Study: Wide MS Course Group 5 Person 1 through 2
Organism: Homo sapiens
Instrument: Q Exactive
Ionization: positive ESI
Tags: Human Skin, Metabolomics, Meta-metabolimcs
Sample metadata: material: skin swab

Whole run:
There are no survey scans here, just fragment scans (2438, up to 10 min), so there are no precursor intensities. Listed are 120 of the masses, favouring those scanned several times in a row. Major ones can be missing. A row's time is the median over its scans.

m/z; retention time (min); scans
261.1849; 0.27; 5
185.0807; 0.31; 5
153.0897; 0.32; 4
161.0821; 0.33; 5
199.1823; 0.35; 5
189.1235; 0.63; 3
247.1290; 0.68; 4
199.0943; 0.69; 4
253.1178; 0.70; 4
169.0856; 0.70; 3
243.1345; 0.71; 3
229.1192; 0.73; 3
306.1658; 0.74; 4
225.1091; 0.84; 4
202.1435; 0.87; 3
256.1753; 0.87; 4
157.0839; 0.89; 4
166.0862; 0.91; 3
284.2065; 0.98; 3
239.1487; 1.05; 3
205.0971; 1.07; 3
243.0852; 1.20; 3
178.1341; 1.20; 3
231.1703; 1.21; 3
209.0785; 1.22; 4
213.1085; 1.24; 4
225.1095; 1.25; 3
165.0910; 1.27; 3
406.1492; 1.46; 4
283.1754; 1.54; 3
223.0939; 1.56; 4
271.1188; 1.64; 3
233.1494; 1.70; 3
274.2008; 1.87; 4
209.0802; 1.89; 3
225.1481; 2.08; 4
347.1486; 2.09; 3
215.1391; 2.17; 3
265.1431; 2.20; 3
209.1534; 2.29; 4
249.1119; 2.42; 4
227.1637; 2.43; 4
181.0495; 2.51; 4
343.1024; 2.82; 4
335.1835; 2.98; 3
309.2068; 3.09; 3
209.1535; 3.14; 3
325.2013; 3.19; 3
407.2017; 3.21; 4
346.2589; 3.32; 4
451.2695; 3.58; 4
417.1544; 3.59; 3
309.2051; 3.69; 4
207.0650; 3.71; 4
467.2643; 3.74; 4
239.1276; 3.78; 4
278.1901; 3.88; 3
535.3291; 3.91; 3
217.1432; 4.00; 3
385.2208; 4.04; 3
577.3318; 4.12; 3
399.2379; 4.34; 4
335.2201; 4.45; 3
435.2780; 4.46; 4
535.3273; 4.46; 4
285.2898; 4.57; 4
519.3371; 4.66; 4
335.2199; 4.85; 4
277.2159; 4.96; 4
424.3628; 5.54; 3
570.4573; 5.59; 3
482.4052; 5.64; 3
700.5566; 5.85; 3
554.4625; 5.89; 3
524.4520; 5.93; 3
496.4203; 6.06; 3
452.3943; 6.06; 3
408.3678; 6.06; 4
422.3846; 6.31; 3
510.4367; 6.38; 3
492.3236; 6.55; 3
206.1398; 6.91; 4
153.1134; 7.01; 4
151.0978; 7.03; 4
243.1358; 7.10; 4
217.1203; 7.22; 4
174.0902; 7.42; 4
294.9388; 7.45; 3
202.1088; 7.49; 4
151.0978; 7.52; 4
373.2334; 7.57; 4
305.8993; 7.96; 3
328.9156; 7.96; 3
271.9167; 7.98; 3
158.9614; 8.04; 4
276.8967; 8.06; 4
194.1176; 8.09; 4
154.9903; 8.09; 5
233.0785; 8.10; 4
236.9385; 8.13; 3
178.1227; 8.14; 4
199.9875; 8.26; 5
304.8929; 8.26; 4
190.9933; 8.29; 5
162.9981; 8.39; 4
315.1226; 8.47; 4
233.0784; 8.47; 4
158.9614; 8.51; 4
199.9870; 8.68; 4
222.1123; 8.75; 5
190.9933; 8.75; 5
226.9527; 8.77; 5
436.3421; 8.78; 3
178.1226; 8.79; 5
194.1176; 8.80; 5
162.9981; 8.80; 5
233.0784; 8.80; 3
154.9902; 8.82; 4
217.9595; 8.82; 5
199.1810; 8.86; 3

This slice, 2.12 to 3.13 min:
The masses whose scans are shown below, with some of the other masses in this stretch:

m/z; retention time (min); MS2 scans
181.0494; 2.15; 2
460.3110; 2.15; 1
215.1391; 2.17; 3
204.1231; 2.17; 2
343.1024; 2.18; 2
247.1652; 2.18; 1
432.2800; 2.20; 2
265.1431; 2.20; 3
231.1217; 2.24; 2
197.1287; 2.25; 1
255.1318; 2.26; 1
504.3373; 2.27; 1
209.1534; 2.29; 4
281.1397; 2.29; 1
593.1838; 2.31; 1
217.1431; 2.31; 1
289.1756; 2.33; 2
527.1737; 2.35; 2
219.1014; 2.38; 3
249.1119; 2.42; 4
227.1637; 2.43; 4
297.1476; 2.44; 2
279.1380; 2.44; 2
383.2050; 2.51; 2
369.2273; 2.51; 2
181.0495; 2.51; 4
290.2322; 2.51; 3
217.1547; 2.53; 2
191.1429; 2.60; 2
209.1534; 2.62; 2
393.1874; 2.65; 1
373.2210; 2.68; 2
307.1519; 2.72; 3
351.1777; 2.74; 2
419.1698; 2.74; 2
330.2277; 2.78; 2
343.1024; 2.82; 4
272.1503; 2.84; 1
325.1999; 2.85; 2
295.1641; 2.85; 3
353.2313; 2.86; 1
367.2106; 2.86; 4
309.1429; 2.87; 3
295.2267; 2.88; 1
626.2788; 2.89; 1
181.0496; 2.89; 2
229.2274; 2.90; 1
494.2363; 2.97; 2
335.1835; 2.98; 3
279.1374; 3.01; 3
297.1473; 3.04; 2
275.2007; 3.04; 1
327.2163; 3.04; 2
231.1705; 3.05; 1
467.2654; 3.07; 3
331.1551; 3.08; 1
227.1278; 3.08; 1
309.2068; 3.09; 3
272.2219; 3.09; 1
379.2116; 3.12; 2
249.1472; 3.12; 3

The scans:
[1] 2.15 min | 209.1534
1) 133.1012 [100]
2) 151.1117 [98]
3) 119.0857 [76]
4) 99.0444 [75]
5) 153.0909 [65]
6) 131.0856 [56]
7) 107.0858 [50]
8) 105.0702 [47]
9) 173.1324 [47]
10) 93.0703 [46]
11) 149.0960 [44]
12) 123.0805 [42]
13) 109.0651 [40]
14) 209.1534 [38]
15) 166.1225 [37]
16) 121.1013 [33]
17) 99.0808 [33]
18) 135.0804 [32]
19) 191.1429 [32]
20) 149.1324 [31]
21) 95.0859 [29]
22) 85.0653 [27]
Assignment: Precursor loses H2O to 191.1429, 2 H2O to 173.1324, C4H8 to 153.0909, C2H4O2 to 149.1324. Low-mass fragments fit 149.1324 C11H17+, 133.1012 C10H13+, 121.1013 C9H13+, 119.0857 C9H11+, 109.0651 C7H9O+, 107.0858 C8H11+, 105.0702 C8H9+, 99.0808 C6H11O+, 99.0444 C5H7O2+, 95.0859 C7H11+, 93.0703 C7H9+, 85.0653 C5H9O+.

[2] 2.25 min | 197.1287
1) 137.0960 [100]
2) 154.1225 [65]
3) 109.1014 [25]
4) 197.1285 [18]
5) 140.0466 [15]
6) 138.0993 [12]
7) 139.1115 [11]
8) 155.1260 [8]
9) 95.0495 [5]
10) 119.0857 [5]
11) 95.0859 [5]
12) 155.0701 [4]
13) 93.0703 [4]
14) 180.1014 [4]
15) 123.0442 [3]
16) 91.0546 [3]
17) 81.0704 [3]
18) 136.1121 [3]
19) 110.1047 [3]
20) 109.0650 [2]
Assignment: Ion C10H17N2O2+, likely [M+H]+ of C10H16N2O2; structure open.
Assigned peaks:
- 93.0703: C7H9+
- 95.0495: C6H7O+
- 95.0859: C7H11+
- 109.1014: C8H13+ loss of C2H4N2O2
- 119.0857: C9H11+ loss of CH6N2O2
- 137.0960: C9H13O+ loss of CH4N2O
- 139.1115: C9H15O+ loss of CH2N2O
- 154.1225: C9H16NO+ loss of HNCO
- 197.1285: C10H17N2O2+ (precursor)

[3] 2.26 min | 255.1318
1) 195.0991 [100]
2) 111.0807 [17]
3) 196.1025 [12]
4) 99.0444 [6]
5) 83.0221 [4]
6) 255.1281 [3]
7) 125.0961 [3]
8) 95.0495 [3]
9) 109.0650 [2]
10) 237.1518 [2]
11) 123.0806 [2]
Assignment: Low-mass fragments fit 111.0807 C7H11O+, 99.0444 C5H7O2+.

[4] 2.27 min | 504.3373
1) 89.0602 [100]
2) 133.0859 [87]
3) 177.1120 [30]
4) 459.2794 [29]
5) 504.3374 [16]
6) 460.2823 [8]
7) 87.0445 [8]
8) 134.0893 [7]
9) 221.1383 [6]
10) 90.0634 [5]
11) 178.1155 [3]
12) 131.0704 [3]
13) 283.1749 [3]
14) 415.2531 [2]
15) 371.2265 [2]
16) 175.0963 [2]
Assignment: Tentatively CCOCCOCCOCCOCCOCCOCCOCCOCCOCCOCCO (C22H46O11, [M+NH4]+).
Structure candidates for C22H46O11 [M+NH4]+, most likely first:
- 0.64 CCOCCOCCOCCOCCOCCOCCOCCOCCOCCOCCO
- 0.03 OCCOCCOCCOCCOCCCCOCCOCCOCCOCCOCCO
- 0.33 not listed
Assigned peaks:
- 87.0445: C4H7O2+
- 89.0602: C4H9O2+
- 133.0859: C6H13O3+
- 177.1120: C8H17O4+
- 221.1383: C10H21O5+
- 459.2794: C20H43O11+ loss of C2H7N
- 504.3374: C22H50NO11+ (precursor)

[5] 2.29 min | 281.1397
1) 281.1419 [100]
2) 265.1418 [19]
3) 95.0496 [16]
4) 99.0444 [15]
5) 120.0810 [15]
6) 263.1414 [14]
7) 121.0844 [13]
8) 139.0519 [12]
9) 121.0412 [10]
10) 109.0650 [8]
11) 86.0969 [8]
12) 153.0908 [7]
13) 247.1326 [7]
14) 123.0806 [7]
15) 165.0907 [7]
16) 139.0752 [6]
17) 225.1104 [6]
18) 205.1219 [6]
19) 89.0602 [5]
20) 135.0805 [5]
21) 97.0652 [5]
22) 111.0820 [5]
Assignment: Low-mass fragments fit 135.0805 C9H11O+, 120.0810 C8H10N+, 109.0650 C7H9O+, 99.0444 C5H7O2+, 97.0652 C6H9O+, 95.0496 C6H7O+, 89.0602 C4H9O2+, 86.0969 C5H12N+.

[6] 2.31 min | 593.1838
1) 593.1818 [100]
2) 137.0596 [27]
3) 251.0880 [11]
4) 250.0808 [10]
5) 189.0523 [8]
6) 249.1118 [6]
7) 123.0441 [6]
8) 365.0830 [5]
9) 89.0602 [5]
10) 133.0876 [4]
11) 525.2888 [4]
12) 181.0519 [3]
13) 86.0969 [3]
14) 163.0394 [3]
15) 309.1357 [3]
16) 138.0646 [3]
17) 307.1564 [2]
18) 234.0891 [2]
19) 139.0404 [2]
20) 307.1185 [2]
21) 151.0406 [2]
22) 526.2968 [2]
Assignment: Low-mass fragments fit 123.0441 C7H7O2+, 89.0602 C4H9O2+, 86.0969 C5H12N+.

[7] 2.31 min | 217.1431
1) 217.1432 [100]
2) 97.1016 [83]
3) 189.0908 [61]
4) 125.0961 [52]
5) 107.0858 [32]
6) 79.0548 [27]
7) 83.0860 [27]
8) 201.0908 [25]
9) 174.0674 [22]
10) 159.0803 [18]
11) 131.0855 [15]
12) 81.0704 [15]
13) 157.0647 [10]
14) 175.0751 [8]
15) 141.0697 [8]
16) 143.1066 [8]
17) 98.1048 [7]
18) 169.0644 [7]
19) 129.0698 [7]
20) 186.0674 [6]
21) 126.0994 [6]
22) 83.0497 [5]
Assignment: Ion C11H21O4+, likely [M+H]+ of C11H20O4; structure open.
Assigned peaks:
- 79.0548: C6H7+
- 81.0704: C6H9+
- 83.0497: C5H7O+
- 83.0860: C6H11+
- 97.1016: C7H13+
- 107.0858: C8H11+
- 125.0961: C8H13O+ loss of C3H8O3
- 129.0698: C10H9+
- 131.0855: C10H11+
- 143.1066: C8H15O2+ loss of C3H6O2
- 217.1432: C11H21O4+ (precursor)

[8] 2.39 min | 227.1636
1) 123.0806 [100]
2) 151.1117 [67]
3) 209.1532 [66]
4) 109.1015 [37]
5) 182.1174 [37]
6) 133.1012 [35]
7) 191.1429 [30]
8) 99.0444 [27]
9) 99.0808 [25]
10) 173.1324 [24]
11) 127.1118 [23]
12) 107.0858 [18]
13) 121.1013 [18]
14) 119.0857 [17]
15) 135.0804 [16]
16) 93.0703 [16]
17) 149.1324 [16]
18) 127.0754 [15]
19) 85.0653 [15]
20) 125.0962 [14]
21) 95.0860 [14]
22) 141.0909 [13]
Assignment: Ion C13H23O3+, likely [M+H]+ of C13H22O3; structure open.
Structure candidates for C13H22O3 [M+H]+, most likely first:
- 0.17 6,6-dimethyl-2,5,10-undecanetrione, CC(=O)CCCC(C)(C)C(=O)CCC(C)=O
- 0.83 not listed
Assigned peaks:
- 85.0653: C5H9O+
- 93.0703: C7H9+
- 95.0860: C7H11+
- 99.0444: C5H7O2+
- 99.0808: C6H11O+
- 107.0858: C8H11+
- 109.1015: C8H13+
- 119.0857: C9H11+
- 121.1013: C9H13+
- 125.0962: C8H13O+
- 127.0754: C7H11O2+
- 127.1118: C8H15O+
- 133.1012: C10H13+
- 141.0909: C8H13O2+ loss of C5H10O
- 149.1324: C11H17+ loss of C2H6O3
- 151.1117: C10H15O+ loss of C3H8O2
- 173.1324: C13H17+ loss of 3 H2O
- 191.1429: C13H19O+ loss of 2 H2O
- 209.1532: C13H21O2+ loss of H2O

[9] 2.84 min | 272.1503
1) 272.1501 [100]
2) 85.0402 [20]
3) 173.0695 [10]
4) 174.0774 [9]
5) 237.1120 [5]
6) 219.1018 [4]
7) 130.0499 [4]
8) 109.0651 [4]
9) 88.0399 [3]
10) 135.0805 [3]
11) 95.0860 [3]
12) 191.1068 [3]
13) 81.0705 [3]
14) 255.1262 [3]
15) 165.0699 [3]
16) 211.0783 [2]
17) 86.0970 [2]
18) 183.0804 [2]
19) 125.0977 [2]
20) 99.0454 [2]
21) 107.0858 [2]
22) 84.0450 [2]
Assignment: Tentatively 1,N6-4-Oxo-(2E)-nonenal-adenine, CCCCCC(=O)Cc1cnc2c3[nH]cnc3ncn12 (C14H17N5O, [M+H]+). A better scan would help confirm this.
Structure candidates for C14H17N5O [M+H]+, most likely first:
- 0.63 1,N6-4-Oxo-(2E)-nonenal-adenine, CCCCCC(=O)Cc1cnc2c3[nH]cnc3ncn12
- 0.37 not listed
Assigned peaks:
- 81.0705: C6H9+
- 84.0450: C4H6NO+
- 85.0402: C3H5N2O+
- 86.0970: C5H12N+
- 95.0860: C7H11+
- 107.0858: C8H11+
- 109.0651: C7H9O+
- 135.0805: C9H11O+
- 173.0695: C8H7N5+•
- 174.0774: C8H8N5+ loss of C6H10O
- 272.1501: C14H18N5O+ (precursor)

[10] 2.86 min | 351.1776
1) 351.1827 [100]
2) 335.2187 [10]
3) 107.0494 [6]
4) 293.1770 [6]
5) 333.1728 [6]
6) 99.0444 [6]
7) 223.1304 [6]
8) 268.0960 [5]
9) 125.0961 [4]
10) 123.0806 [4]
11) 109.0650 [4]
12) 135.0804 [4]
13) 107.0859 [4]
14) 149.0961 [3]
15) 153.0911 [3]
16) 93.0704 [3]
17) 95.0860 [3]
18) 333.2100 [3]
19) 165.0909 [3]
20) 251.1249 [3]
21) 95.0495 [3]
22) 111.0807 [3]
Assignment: Low-mass fragments fit 125.0961 C8H13O+, 111.0807 C7H11O+, 109.0650 C7H9O+, 107.0859 C8H11+, 107.0494 C7H7O+, 99.0444 C5H7O2+, 95.0860 C7H11+, 95.0495 C6H7O+, 93.0704 C7H9+.

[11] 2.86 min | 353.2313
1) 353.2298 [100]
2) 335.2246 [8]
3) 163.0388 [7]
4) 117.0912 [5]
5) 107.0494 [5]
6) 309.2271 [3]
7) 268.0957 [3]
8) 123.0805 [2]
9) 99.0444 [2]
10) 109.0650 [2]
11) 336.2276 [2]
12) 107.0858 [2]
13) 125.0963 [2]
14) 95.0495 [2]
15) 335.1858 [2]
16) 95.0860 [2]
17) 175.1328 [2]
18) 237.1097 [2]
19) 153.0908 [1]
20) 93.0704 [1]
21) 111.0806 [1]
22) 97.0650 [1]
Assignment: Low-mass fragments fit 125.0963 C8H13O+, 117.0912 C6H13O2+, 111.0806 C7H11O+, 109.0650 C7H9O+, 107.0858 C8H11+, 107.0494 C7H7O+, 99.0444 C5H7O2+, 97.0650 C6H9O+, 95.0860 C7H11+, 95.0495 C6H7O+, 93.0704 C7H9+.

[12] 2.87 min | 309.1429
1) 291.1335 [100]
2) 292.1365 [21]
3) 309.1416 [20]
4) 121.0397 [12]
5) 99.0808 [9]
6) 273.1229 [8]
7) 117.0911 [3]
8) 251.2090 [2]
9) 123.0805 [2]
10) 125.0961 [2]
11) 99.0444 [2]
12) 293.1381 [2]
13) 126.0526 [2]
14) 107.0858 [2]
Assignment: Ion C15H21N2O5+, likely [M+H]+ of C15H20N2O5; structure open.
Assigned peaks:
- 99.0808: C6H11O+
- 121.0397: C6H5N2O+
- 273.1229: C15H17N2O3+ loss of 2 H2O
- 291.1335: C15H19N2O4+ loss of H2O
- 309.1416: C15H21N2O5+ (precursor)

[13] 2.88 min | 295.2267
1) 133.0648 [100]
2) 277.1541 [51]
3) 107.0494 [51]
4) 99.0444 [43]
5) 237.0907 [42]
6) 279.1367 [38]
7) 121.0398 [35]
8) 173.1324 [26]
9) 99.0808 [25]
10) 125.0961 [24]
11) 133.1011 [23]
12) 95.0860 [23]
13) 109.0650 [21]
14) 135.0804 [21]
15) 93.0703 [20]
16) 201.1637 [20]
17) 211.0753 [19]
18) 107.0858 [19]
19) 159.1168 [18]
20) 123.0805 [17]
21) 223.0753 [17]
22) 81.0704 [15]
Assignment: Ion C18H31O3+, likely [M+H]+ of C18H30O3; structure open.
Assigned peaks:
- 81.0704: C6H9+
- 93.0703: C7H9+
- 95.0860: C7H11+
- 99.0444: C5H7O2+
- 99.0808: C6H11O+
- 107.0494: C7H7O+
- 107.0858: C8H11+
- 109.0650: C7H9O+
- 125.0961: C8H13O+
- 133.0648: C9H9O+
- 133.1011: C10H13+
- 135.0804: C9H11O+
- 159.1168: C12H15+
- 201.1637: C15H21+

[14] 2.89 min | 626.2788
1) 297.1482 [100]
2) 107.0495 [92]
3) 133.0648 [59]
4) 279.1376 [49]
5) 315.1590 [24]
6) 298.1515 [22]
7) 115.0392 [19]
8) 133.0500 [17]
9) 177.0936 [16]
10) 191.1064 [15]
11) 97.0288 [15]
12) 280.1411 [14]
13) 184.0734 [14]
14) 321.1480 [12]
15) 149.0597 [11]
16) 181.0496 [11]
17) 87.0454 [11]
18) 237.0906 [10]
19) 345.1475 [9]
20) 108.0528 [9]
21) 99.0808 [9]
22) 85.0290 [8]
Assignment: Ion C30H44NO13+, likely [M+NH4]+ of C30H40O13; structure open. Likely class: Diarylheptanoids.
Structure candidates for C30H40O13 [M+NH4]+, most likely first:
- 0.05 O=C(CCc1ccc(O)cc1)CC(CCc1ccc(O)cc1)OC1OC(CO)C(O)C(O)C1OC1OCC(O)(CO)C1O
- 0.04 O=C(CCc1ccc(O)cc1)CC(CCc1ccc(O)cc1)OC1OC(COC2OC(CO)C(O)C2O)C(O)C(O)C1O
- 0.04 O=C(CCc1ccc(O)cc1)CC(CCc1ccc(O)cc1)OC1OC(COC2OCC(O)(CO)C2O)C(O)C(O)C1O
- 0.03 O=C(CCc1ccc(O)cc1)CC(CCc1ccc(O)cc1)OC1OCC(O)C(OC2OC(CO)C(O)C(O)C2O)C1O
- 0.84 not listed
Assigned peaks:
- 85.0290: C4H5O2+
- 97.0288: C5H5O2+
- 99.0808: C6H11O+
- 107.0495: C7H7O+
- 115.0392: C5H7O3+
- 133.0500: C5H9O4+
- 133.0648: C9H9O+
- 149.0597: C9H9O2+
- 181.0496: C9H9O4+
- 191.1064: C12H15O2+
- 237.0906: C16H13O2+
- 279.1376: C19H19O2+
- 297.1482: C19H21O3+
- 315.1590: C19H23O4+
- 321.1480: C21H21O3+

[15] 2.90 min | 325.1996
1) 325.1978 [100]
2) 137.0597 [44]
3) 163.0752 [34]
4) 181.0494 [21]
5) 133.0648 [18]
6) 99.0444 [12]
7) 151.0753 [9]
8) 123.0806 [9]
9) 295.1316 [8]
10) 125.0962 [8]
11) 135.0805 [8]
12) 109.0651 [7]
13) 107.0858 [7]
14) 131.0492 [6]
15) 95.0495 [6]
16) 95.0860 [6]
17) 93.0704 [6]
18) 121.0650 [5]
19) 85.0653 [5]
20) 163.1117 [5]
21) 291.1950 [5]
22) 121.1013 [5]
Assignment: Low-mass fragments fit 135.0805 C9H11O+, 125.0962 C8H13O+, 121.1013 C9H13+, 121.0650 C8H9O+, 109.0651 C7H9O+, 107.0858 C8H11+, 99.0444 C5H7O2+, 95.0860 C7H11+, 95.0495 C6H7O+, 93.0704 C7H9+, 85.0653 C5H9O+. Ranked ion formulas (unconfirmed): C18H29O5+, score 0.48.

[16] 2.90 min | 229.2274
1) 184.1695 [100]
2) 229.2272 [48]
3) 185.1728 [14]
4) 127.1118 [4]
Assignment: Likely N-[3-(dimethylamino)propyl]octanamide, CCCCCCCC(=O)NCCCN(C)C (C13H28N2O, [M+H]+).
Structure candidates for C13H28N2O [M+H]+, most likely first:
- 0.78 N-[3-(dimethylamino)propyl]octanamide, CCCCCCCC(=O)NCCCN(C)C
- 0.22 not listed
Assigned peaks:
- 127.1118: C8H15O+ (piece *C(=O)CCCCCCC)
- 184.1695: C11H22NO+ loss of C2H7N
- 229.2272: C13H29N2O+ (precursor)

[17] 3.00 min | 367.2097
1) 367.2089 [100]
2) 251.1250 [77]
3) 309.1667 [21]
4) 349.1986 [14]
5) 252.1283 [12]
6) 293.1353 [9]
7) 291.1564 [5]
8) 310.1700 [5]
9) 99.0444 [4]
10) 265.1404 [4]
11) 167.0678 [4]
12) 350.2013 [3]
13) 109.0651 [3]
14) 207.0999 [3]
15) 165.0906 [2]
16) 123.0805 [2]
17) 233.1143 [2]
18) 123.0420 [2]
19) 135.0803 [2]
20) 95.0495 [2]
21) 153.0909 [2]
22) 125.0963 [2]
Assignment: Reads as magnesium adduct ion (MgC16H36O5Cl+).

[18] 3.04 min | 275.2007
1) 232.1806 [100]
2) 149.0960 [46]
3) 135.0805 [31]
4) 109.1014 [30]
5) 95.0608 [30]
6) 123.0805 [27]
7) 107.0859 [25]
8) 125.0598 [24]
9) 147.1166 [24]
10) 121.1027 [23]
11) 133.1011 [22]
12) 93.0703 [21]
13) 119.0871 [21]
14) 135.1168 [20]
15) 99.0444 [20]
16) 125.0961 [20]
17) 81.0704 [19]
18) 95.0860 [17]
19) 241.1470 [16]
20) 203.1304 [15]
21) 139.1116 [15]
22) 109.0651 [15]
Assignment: Composition C18H27O2+; not identified further.
Structure candidates for C18H26O2 [M+H]+, most likely first:
- 0.05 CC(=O)C=CC=C(C)C=CC1=C(C)C(O)CCC1(C)C
- 0.04 CC(=O)C=CC=C(C)C=CC12OC1(C)CCCC2(C)C
- 0.03 CC(=O)CCC=C(C)C=CC1C(C)=CC(=O)CC1(C)C
- 0.88 not listed
Assigned peaks:
- 81.0704: C6H9+
- 93.0703: C7H9+
- 95.0860: C7H11+
- 99.0444: C5H7O2+
- 107.0859: C8H11+
- 109.0651: C7H9O+
- 109.1014: C8H13+
- 125.0598: C7H9O2+
- 125.0961: C8H13O+
- 133.1011: C10H13+
- 135.0805: C9H11O+
- 135.1168: C10H15+
- 139.1116: C9H15O+
- 147.1166: C11H15+
- 149.0960: C10H13O+

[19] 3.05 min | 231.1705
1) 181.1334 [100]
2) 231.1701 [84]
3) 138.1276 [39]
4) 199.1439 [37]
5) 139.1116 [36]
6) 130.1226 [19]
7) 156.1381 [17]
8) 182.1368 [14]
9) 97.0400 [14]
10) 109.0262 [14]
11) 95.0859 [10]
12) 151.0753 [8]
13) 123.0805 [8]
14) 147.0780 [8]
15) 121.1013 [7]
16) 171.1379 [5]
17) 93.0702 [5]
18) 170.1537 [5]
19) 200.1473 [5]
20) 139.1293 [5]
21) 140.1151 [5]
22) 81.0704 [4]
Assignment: Best ion formula, uncertain: C11H23N2O3+. This spectrum alone may not be enough to confirm it.
Assigned peaks:
- 81.0704: C6H9+
- 93.0702: C7H9+
- 95.0859: C7H11+
- 97.0400: C4H5N2O+
- 121.1013: C9H13+
- 130.1226: C7H16NO+
- 138.1276: C9H16N+ loss of C2H7NO3
- 139.1116: C9H15O+ loss of C2H8N2O2
- 156.1381: C9H18NO+ loss of C2H5NO2
- 170.1537: C10H20NO+ loss of CH3NO2
- 171.1379: C10H19O2+ loss of CH4N2O
- 181.1334: C10H17N2O+
- 199.1439: C10H19N2O2+ loss of CH4O
- 231.1701: C11H23N2O3+ (precursor)

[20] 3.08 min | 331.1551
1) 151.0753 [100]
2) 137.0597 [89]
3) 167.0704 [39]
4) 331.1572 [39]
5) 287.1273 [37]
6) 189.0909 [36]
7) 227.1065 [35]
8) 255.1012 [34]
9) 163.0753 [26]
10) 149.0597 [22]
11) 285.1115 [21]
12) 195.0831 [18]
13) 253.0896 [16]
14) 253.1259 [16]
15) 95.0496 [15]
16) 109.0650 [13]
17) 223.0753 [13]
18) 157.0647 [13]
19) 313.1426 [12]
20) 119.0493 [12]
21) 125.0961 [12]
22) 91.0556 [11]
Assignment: Ion C19H23O5+, likely [M+H]+ of C19H22O5; structure open.
Assigned peaks:
- 95.0496: C6H7O+
- 109.0650: C7H9O+
- 119.0493: C8H7O+
- 125.0961: C8H13O+
- 137.0597: C8H9O2+
- 149.0597: C9H9O2+
- 151.0753: C9H11O2+
- 157.0647: C11H9O+
- 163.0753: C10H11O2+
- 167.0704: C9H11O3+
- 189.0909: C12H13O2+
- 227.1065: C15H15O2+
- 255.1012: C16H15O3+ loss of C3H8O2
- 285.1115: C17H17O4+ loss of C2H6O
- 287.1273: C17H19O4+ loss of C2H4O
- 313.1426: C19H21O4+ loss of H2O
- 331.1572: C19H23O5+ (precursor)

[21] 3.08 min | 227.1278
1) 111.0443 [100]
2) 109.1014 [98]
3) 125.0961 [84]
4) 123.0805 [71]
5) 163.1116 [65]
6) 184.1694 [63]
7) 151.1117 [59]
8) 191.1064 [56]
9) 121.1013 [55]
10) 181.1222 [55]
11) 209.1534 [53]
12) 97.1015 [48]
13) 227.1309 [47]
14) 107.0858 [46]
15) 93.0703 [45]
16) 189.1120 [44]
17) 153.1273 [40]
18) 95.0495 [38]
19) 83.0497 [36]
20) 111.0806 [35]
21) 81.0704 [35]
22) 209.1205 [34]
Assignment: Composition C12H19O4+; not identified further.
Assigned peaks:
- 81.0704: C6H9+
- 83.0497: C5H7O+
- 93.0703: C7H9+
- 95.0495: C6H7O+
- 97.1015: C7H13+
- 107.0858: C8H11+
- 109.1014: C8H13+
- 111.0443: C6H7O2+
- 111.0806: C7H11O+
- 121.1013: C9H13+
- 125.0961: C8H13O+
- 151.1117: C10H15O+ loss of C2H4O3
- 153.1273: C10H17O+ loss of C2H2O3
- 163.1116: C11H15O+ loss of CH2O2 + H2O
- 181.1222: C11H17O2+ loss of CH2O2
- 189.1120: C9H17O4+ loss of C3H2
- 191.1064: C12H15O2+ loss of 2 H2O

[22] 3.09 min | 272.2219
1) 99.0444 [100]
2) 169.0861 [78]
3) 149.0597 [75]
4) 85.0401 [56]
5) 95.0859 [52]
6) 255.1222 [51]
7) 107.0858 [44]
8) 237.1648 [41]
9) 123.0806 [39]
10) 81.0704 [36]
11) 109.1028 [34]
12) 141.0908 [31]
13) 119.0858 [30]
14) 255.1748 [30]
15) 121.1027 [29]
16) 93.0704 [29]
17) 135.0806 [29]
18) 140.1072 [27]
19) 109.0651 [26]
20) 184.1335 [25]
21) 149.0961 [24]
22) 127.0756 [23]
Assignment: Composition C15H30NO3+; not identified further.

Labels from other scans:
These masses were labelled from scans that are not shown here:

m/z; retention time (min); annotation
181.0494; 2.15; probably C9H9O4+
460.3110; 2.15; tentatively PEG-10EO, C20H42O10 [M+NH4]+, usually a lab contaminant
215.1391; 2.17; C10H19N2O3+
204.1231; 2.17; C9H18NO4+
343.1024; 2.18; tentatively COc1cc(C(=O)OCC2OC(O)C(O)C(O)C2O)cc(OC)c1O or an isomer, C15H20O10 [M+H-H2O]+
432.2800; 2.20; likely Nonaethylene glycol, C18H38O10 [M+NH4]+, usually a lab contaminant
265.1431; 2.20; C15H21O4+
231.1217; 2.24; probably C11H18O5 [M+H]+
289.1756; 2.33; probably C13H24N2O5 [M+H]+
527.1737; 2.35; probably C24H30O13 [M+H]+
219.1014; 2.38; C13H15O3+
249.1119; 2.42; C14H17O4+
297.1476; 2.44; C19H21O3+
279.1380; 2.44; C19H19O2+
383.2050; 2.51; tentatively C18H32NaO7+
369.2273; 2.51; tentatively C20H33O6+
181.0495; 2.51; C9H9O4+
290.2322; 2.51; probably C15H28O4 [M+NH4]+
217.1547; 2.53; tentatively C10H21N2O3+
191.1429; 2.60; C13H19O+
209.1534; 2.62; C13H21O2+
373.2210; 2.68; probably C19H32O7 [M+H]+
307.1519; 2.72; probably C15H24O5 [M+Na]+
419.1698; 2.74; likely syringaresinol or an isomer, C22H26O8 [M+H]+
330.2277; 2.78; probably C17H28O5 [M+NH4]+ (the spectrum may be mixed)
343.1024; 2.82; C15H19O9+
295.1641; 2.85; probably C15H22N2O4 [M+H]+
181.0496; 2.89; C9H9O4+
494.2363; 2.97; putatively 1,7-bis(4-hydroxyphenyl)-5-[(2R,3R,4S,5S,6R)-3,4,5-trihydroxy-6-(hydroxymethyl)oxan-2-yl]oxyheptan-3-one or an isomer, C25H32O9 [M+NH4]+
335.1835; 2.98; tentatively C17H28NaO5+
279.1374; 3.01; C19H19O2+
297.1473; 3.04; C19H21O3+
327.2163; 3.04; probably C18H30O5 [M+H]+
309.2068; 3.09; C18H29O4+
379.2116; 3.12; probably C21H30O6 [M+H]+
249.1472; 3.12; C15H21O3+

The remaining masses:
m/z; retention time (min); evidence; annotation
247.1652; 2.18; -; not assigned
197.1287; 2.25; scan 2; probably C10H16N2O2 [M+H]+
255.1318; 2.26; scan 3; not assigned
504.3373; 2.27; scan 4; tentatively CCOCCOCCOCCOCCOCCOCCOCCOCCOCCOCCO, C22H46O11 [M+NH4]+, usually a lab contaminant
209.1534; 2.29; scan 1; not assigned
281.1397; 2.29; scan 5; not assigned
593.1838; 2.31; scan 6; not assigned
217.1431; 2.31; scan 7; probably C11H20O4 [M+H]+
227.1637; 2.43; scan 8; probably C13H22O3 [M+H]+
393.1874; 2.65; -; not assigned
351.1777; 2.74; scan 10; not assigned
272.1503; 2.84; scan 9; tentatively 1,N6-4-Oxo-(2E)-nonenal-adenine, C14H17N5O [M+H]+
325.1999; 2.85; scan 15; not assigned
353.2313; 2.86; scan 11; not assigned
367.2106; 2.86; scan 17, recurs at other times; probably a magnesium adduct ion (perhaps background, or a peak's tail)
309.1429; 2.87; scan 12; probably C15H20N2O5 [M+H]+
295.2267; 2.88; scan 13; probably C18H30O3 [M+H]+
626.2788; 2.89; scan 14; probably C30H40O13 [M+NH4]+
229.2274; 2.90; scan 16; likely N-[3-(dimethylamino)propyl]octanamide, C13H28N2O [M+H]+, usually a lab contaminant
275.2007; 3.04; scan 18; C18H27O2+
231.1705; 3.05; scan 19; tentatively C11H23N2O3+
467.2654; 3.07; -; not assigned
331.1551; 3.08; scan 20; probably C19H22O5 [M+H]+
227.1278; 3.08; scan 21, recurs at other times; C12H19O4+ (perhaps background, or a peak's tail)
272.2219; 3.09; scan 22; probably C15H30NO3+